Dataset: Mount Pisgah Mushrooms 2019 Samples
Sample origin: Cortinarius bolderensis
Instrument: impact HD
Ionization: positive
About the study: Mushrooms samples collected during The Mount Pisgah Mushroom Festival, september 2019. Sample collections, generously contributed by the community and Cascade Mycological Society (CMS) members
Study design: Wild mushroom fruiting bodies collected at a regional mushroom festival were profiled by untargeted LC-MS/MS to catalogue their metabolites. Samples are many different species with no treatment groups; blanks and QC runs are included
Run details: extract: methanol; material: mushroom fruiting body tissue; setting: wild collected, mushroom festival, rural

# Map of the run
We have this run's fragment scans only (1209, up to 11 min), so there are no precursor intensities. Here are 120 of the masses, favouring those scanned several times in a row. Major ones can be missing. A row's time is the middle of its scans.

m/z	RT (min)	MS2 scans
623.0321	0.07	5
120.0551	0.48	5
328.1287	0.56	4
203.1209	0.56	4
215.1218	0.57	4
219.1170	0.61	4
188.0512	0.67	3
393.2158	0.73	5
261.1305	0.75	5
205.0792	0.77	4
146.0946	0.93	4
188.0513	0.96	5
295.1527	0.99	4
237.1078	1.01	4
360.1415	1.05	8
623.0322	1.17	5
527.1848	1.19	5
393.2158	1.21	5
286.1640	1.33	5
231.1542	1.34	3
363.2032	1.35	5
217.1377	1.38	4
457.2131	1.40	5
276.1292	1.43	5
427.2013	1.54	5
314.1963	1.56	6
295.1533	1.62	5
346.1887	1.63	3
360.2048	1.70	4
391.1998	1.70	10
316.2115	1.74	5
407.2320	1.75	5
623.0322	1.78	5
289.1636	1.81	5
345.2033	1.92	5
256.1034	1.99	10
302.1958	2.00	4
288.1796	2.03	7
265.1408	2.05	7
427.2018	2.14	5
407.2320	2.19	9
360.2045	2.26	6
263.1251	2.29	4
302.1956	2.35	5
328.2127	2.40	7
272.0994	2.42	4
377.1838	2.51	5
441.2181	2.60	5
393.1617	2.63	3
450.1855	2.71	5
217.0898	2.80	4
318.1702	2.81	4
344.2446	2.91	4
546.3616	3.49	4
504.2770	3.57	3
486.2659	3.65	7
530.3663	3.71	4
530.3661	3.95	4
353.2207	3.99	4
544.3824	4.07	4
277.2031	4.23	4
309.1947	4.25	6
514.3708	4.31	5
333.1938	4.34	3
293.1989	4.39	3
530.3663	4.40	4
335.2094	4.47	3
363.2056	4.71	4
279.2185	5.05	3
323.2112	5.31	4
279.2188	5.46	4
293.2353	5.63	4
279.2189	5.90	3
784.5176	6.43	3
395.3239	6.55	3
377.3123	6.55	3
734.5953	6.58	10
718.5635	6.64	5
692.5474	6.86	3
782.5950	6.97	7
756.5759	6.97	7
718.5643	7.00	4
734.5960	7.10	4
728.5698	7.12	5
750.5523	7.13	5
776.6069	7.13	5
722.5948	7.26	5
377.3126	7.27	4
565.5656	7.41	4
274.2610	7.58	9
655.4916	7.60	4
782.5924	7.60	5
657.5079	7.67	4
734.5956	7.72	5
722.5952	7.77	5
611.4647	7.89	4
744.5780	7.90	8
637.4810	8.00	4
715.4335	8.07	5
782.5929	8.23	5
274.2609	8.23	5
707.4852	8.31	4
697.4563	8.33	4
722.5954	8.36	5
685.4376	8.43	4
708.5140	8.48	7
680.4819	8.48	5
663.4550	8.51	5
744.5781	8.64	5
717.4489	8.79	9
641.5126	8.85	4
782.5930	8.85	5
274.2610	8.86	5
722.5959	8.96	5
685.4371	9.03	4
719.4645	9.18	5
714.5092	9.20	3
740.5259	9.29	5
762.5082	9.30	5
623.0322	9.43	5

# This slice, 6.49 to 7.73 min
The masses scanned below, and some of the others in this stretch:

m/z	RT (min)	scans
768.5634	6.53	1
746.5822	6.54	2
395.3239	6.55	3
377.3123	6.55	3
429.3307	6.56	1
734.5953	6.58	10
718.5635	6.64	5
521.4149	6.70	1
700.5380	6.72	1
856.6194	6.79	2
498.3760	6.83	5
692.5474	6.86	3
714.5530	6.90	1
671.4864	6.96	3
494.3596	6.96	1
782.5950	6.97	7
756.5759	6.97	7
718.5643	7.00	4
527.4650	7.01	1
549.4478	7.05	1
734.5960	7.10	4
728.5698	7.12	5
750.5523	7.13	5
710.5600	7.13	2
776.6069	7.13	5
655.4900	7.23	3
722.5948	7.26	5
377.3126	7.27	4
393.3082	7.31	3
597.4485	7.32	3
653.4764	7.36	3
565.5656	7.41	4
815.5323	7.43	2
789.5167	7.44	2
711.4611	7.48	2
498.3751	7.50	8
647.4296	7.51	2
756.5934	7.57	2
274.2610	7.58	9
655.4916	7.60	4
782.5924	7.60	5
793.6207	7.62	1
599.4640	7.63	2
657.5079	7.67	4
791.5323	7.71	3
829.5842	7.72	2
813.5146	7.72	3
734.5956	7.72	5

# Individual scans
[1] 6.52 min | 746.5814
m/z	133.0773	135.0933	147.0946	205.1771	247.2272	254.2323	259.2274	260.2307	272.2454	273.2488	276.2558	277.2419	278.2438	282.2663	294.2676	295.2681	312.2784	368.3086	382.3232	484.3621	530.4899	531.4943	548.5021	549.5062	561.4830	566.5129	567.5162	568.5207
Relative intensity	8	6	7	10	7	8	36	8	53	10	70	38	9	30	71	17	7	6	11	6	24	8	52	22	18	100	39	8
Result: Tentatively the lipid HexCer 35:1;O4 (C41H79NO10, [M+H]+).

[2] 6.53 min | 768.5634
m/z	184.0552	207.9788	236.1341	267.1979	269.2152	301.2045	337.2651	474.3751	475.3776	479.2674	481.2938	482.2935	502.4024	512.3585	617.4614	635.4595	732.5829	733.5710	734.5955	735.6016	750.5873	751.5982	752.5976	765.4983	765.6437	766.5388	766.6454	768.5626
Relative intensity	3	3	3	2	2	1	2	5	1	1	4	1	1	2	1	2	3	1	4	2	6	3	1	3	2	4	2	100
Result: Comes out with scan 1, and together they fit one molecule, C41H79NO10, as [M+H]+ there and [M+Na]+ here. Going by this scan only: Tentative composition C43H78NO10+. A better scan would help confirm this.

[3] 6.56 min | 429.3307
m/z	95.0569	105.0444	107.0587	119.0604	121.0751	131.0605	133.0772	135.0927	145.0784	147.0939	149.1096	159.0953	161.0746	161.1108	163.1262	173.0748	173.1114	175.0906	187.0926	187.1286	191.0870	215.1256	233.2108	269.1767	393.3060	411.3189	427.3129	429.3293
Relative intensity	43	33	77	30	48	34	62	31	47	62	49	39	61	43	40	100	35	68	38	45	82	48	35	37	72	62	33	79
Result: Losses from the precursor: H2O to 411.3189. By mass alone: 131.0605 C8H7N2+, 119.0604 C7H7N2+, 105.0444 C6H5N2+.

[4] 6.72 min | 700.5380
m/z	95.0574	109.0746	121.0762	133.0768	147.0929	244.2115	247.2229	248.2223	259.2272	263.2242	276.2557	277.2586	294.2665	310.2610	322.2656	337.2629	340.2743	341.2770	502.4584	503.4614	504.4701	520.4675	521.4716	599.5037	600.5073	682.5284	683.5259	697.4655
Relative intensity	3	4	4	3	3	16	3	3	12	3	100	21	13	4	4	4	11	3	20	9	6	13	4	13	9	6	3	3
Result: Tentative composition C39H74NO9+.

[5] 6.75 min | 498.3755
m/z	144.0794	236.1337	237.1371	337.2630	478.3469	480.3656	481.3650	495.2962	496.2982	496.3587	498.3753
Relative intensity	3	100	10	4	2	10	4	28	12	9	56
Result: Tentative composition C35H48NO+. Possibly formed in the source. Much of the strong signal is not assigned to this ion.

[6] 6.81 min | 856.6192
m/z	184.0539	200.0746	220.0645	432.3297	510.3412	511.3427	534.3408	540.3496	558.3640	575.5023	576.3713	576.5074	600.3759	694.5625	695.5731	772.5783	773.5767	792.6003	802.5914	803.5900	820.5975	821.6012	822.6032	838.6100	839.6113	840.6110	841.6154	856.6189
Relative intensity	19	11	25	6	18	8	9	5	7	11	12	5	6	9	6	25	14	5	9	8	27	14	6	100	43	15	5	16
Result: Losses from the precursor: H2O to 838.6100, 2 H2O to 820.5975.

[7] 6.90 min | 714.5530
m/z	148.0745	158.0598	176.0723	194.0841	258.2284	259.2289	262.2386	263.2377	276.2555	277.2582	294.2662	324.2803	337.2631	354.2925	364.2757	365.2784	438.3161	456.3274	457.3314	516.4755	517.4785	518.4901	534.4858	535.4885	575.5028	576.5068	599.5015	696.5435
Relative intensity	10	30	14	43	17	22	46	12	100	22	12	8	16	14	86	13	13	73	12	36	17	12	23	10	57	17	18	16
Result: Tentative composition C40H76NO9+.
Peaks: 158.0598 C10H8NO+ | 259.2289 C18H29N+• | 262.2386 C14H32NO3+ | 263.2377 C18H31O+ | 354.2925 C25H38O+• | 364.2757 C26H36O+• | 516.4755 C34H62NO2+ | 534.4858 C34H64NO3+ | 575.5028 C37H67O4+ | 599.5015 C39H67O4+ | 696.5435 C40H74NO8+ (loss of H2O)

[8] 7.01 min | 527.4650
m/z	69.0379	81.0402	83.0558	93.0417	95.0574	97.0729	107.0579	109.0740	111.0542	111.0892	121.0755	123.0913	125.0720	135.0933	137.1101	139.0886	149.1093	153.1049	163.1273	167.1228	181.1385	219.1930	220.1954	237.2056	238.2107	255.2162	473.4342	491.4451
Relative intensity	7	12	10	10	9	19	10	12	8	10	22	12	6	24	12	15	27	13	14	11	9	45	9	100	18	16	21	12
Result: Losses from the precursor: 3 H2O to 473.4342. By mass alone: 123.0913 C7H11N2+, 121.0755 C7H9N2+.

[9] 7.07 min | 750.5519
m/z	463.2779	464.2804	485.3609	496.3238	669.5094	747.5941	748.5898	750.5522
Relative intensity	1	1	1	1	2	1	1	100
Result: Tentative composition C43H76NO9+. A better scan would help confirm this.

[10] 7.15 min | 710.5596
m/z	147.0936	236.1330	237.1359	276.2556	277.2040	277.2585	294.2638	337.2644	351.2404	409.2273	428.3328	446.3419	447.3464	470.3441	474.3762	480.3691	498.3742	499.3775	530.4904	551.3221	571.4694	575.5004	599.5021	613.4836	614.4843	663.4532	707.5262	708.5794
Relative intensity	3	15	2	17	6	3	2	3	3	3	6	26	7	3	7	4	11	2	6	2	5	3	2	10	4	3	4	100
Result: Tentative composition C41H76NO8+. A better scan would help confirm this. Much of the strong signal is not assigned to this ion.

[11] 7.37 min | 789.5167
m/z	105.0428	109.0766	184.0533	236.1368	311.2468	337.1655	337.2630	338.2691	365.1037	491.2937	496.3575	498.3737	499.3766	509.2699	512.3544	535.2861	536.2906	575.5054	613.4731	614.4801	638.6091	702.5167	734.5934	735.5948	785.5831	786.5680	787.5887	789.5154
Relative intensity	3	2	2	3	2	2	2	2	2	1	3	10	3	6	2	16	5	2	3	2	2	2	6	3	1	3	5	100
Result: By mass alone: 109.0766 C6H9N2+.

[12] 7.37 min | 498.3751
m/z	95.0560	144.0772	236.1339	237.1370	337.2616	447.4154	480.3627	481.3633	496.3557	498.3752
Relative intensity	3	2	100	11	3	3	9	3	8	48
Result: Tentative composition C35H48NO+. Possibly formed in the source. Much of the strong signal is not assigned to this ion.

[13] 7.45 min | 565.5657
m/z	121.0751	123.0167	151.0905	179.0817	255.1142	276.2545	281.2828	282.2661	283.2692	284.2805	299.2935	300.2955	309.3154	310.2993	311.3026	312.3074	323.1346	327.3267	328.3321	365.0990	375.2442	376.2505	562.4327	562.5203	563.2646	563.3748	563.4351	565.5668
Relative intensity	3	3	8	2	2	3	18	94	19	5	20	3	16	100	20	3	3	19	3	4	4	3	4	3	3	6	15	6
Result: Candidate ion formulas, none certain: C36H73N2O2+, score 0.17.

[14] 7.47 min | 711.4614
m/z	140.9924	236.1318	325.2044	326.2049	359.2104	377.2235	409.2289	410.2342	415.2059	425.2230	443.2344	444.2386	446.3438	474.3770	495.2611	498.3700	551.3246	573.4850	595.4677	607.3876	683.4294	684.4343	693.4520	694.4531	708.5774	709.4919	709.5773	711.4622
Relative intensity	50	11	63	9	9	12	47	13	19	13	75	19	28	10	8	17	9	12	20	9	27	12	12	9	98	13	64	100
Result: Losses from the precursor: H2O to 693.4520, C2H4 to 683.4294.

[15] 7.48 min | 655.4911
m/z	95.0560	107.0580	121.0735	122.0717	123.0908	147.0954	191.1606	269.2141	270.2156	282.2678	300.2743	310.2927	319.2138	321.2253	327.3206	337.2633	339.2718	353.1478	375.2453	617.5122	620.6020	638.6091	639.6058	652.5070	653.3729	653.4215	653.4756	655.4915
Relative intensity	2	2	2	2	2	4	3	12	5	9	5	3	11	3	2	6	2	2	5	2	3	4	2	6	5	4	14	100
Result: No annotation.

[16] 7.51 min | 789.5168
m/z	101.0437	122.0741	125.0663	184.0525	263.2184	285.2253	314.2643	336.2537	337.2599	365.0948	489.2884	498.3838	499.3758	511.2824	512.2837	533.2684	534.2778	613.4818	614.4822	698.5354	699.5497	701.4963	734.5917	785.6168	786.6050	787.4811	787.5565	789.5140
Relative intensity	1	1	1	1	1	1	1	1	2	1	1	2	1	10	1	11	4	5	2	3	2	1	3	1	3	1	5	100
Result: Losses from the precursor: C6H8O6 to 613.4818.

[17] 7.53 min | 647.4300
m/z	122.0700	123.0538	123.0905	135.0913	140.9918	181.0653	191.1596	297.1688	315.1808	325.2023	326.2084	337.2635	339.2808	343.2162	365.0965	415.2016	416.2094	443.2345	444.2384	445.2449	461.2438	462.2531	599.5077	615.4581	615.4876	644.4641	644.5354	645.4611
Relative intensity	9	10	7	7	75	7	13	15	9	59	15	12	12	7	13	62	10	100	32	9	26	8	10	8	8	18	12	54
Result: By mass alone: 135.0913 C8H11N2+.

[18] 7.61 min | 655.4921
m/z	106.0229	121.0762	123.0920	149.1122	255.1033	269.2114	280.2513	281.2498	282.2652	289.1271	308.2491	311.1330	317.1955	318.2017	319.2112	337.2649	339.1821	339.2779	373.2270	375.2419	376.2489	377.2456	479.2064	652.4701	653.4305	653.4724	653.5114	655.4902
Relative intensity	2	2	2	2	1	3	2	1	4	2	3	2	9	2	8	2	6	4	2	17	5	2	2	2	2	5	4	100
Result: By mass alone: 123.0920 C7H11N2+, 121.0762 C7H9N2+.

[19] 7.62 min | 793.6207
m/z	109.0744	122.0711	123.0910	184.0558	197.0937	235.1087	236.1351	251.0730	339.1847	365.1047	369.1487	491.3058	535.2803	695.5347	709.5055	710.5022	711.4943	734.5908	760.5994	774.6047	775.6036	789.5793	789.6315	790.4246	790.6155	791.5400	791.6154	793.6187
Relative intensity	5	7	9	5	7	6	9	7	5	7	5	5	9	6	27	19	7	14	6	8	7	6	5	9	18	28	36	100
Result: By mass alone: 123.0910 C7H11N2+, 122.0711 C6H8N3+.

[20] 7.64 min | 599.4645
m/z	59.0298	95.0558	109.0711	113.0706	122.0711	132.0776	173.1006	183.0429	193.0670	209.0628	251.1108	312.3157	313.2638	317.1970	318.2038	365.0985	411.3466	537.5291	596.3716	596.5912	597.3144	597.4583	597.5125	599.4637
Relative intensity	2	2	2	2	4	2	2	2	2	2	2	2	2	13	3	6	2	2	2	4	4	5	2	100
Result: By mass alone: 122.0711 C6H8N3+, 113.0706 C5H9N2O+.

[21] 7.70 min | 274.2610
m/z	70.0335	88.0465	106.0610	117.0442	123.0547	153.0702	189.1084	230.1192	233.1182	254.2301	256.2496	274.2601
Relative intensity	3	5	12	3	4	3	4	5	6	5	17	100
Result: Losses from the precursor: H2O to 256.2496.

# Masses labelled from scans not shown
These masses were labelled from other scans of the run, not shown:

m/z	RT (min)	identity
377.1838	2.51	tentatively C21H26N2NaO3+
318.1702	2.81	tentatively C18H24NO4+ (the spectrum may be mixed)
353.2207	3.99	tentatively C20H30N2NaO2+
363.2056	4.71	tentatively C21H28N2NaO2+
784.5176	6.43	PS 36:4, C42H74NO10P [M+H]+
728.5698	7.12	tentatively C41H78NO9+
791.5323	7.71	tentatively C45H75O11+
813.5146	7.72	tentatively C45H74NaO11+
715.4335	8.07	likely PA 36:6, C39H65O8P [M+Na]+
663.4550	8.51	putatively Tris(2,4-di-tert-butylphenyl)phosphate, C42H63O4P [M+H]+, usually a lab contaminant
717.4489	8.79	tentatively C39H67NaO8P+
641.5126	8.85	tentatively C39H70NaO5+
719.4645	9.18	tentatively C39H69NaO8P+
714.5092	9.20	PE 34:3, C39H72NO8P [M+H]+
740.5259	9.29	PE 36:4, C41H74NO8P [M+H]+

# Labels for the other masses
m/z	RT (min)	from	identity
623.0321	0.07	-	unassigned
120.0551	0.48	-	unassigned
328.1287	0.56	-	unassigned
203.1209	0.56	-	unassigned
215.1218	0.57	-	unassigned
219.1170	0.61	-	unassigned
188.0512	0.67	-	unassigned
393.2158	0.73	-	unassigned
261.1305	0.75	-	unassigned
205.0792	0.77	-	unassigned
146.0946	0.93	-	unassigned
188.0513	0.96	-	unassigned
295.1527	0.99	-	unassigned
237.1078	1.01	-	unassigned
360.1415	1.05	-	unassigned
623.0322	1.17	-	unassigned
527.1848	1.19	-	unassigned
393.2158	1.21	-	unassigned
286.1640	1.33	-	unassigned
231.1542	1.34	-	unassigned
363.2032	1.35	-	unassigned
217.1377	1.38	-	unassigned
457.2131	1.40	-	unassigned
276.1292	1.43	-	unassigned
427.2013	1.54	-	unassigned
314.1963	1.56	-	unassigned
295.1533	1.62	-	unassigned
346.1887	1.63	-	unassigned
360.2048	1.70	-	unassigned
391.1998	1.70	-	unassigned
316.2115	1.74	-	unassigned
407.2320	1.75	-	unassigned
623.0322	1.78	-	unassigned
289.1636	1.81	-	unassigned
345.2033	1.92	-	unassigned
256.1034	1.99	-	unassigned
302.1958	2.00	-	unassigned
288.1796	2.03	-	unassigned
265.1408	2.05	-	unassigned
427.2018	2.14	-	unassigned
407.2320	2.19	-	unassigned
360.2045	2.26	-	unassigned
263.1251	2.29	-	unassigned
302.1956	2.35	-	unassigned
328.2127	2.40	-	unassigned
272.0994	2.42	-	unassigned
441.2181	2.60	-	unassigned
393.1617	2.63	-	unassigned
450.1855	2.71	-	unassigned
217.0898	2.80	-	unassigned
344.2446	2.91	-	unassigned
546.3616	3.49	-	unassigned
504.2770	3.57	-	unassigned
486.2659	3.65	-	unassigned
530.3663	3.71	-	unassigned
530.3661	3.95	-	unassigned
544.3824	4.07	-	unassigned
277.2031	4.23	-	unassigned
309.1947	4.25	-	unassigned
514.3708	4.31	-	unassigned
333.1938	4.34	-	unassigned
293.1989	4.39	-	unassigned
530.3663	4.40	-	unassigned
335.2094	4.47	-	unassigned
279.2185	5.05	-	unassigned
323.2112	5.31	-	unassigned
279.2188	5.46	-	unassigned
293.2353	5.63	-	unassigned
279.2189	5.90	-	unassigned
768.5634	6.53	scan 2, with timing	tentatively C43H78NO10+, though it may just be [M+Na]+ of the molecule that gives 746.5822 (tentatively HexCer 35:1;O4)
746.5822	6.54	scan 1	tentatively HexCer 35:1;O4, C41H79NO10 [M+H]+
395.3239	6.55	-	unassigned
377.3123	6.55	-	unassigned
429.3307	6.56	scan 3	unassigned
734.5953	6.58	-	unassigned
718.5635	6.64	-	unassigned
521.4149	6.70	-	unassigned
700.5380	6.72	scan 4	tentatively C39H74NO9+
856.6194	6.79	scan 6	unassigned
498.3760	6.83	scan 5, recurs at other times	tentatively C35H48NO+ (the spectrum may be mixed) (perhaps background, or a peak's tail)
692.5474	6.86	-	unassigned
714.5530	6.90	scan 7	tentatively C40H76NO9+
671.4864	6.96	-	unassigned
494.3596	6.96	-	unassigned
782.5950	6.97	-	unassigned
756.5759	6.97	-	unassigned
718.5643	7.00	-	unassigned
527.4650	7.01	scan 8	unassigned
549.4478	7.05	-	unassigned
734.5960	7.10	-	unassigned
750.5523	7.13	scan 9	tentatively C43H76NO9+
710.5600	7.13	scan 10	tentatively C41H76NO8+ (the spectrum may be mixed)
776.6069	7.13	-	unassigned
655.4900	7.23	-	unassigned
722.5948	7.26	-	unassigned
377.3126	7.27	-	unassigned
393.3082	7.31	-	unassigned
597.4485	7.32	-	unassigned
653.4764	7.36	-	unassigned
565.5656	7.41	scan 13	unassigned
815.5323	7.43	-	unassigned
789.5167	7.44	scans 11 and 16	unassigned
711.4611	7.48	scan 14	unassigned
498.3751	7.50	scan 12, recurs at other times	tentatively C35H48NO+ (the spectrum may be mixed) (perhaps background, or a peak's tail)
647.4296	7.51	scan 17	unassigned
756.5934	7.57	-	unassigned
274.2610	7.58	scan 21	unassigned
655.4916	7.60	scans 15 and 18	unassigned
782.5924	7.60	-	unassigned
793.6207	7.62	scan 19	unassigned
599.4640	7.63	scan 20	unassigned
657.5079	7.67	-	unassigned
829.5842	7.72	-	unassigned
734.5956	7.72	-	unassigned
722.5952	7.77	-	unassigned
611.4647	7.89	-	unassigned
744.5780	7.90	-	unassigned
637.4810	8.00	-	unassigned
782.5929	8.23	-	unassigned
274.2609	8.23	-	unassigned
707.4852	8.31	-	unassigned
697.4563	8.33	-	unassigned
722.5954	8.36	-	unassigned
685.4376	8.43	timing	probably [M+Na]+ of the molecule that gives 663.4550 (putatively Tris(2,4-di-tert-butylphenyl)phosphate), usually a lab contaminant
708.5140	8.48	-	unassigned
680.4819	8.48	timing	probably [M+NH4]+ of the molecule that gives 663.4550 (putatively Tris(2,4-di-tert-butylphenyl)phosphate), usually a lab contaminant
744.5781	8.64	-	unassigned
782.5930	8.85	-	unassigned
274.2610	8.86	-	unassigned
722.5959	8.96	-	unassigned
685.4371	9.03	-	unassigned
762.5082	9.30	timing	probably [M+Na]+ of the molecule that gives 740.5259 (PE 36:4)
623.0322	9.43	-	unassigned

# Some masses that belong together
- At 8.51 min, 3 masses probably come from one molecule, putatively Tris(2,4-di-tert-butylphenyl)phosphate (C42H63O4P), usually a lab contaminant: 663.4550 [M+H]+, 685.4376 [M+Na]+ and 680.4819 [M+NH4]+.
- At 9.29 min, 2 masses probably come from one molecule, PE 36:4 (C41H74NO8P): 740.5259 [M+H]+ and 762.5082 [M+Na]+.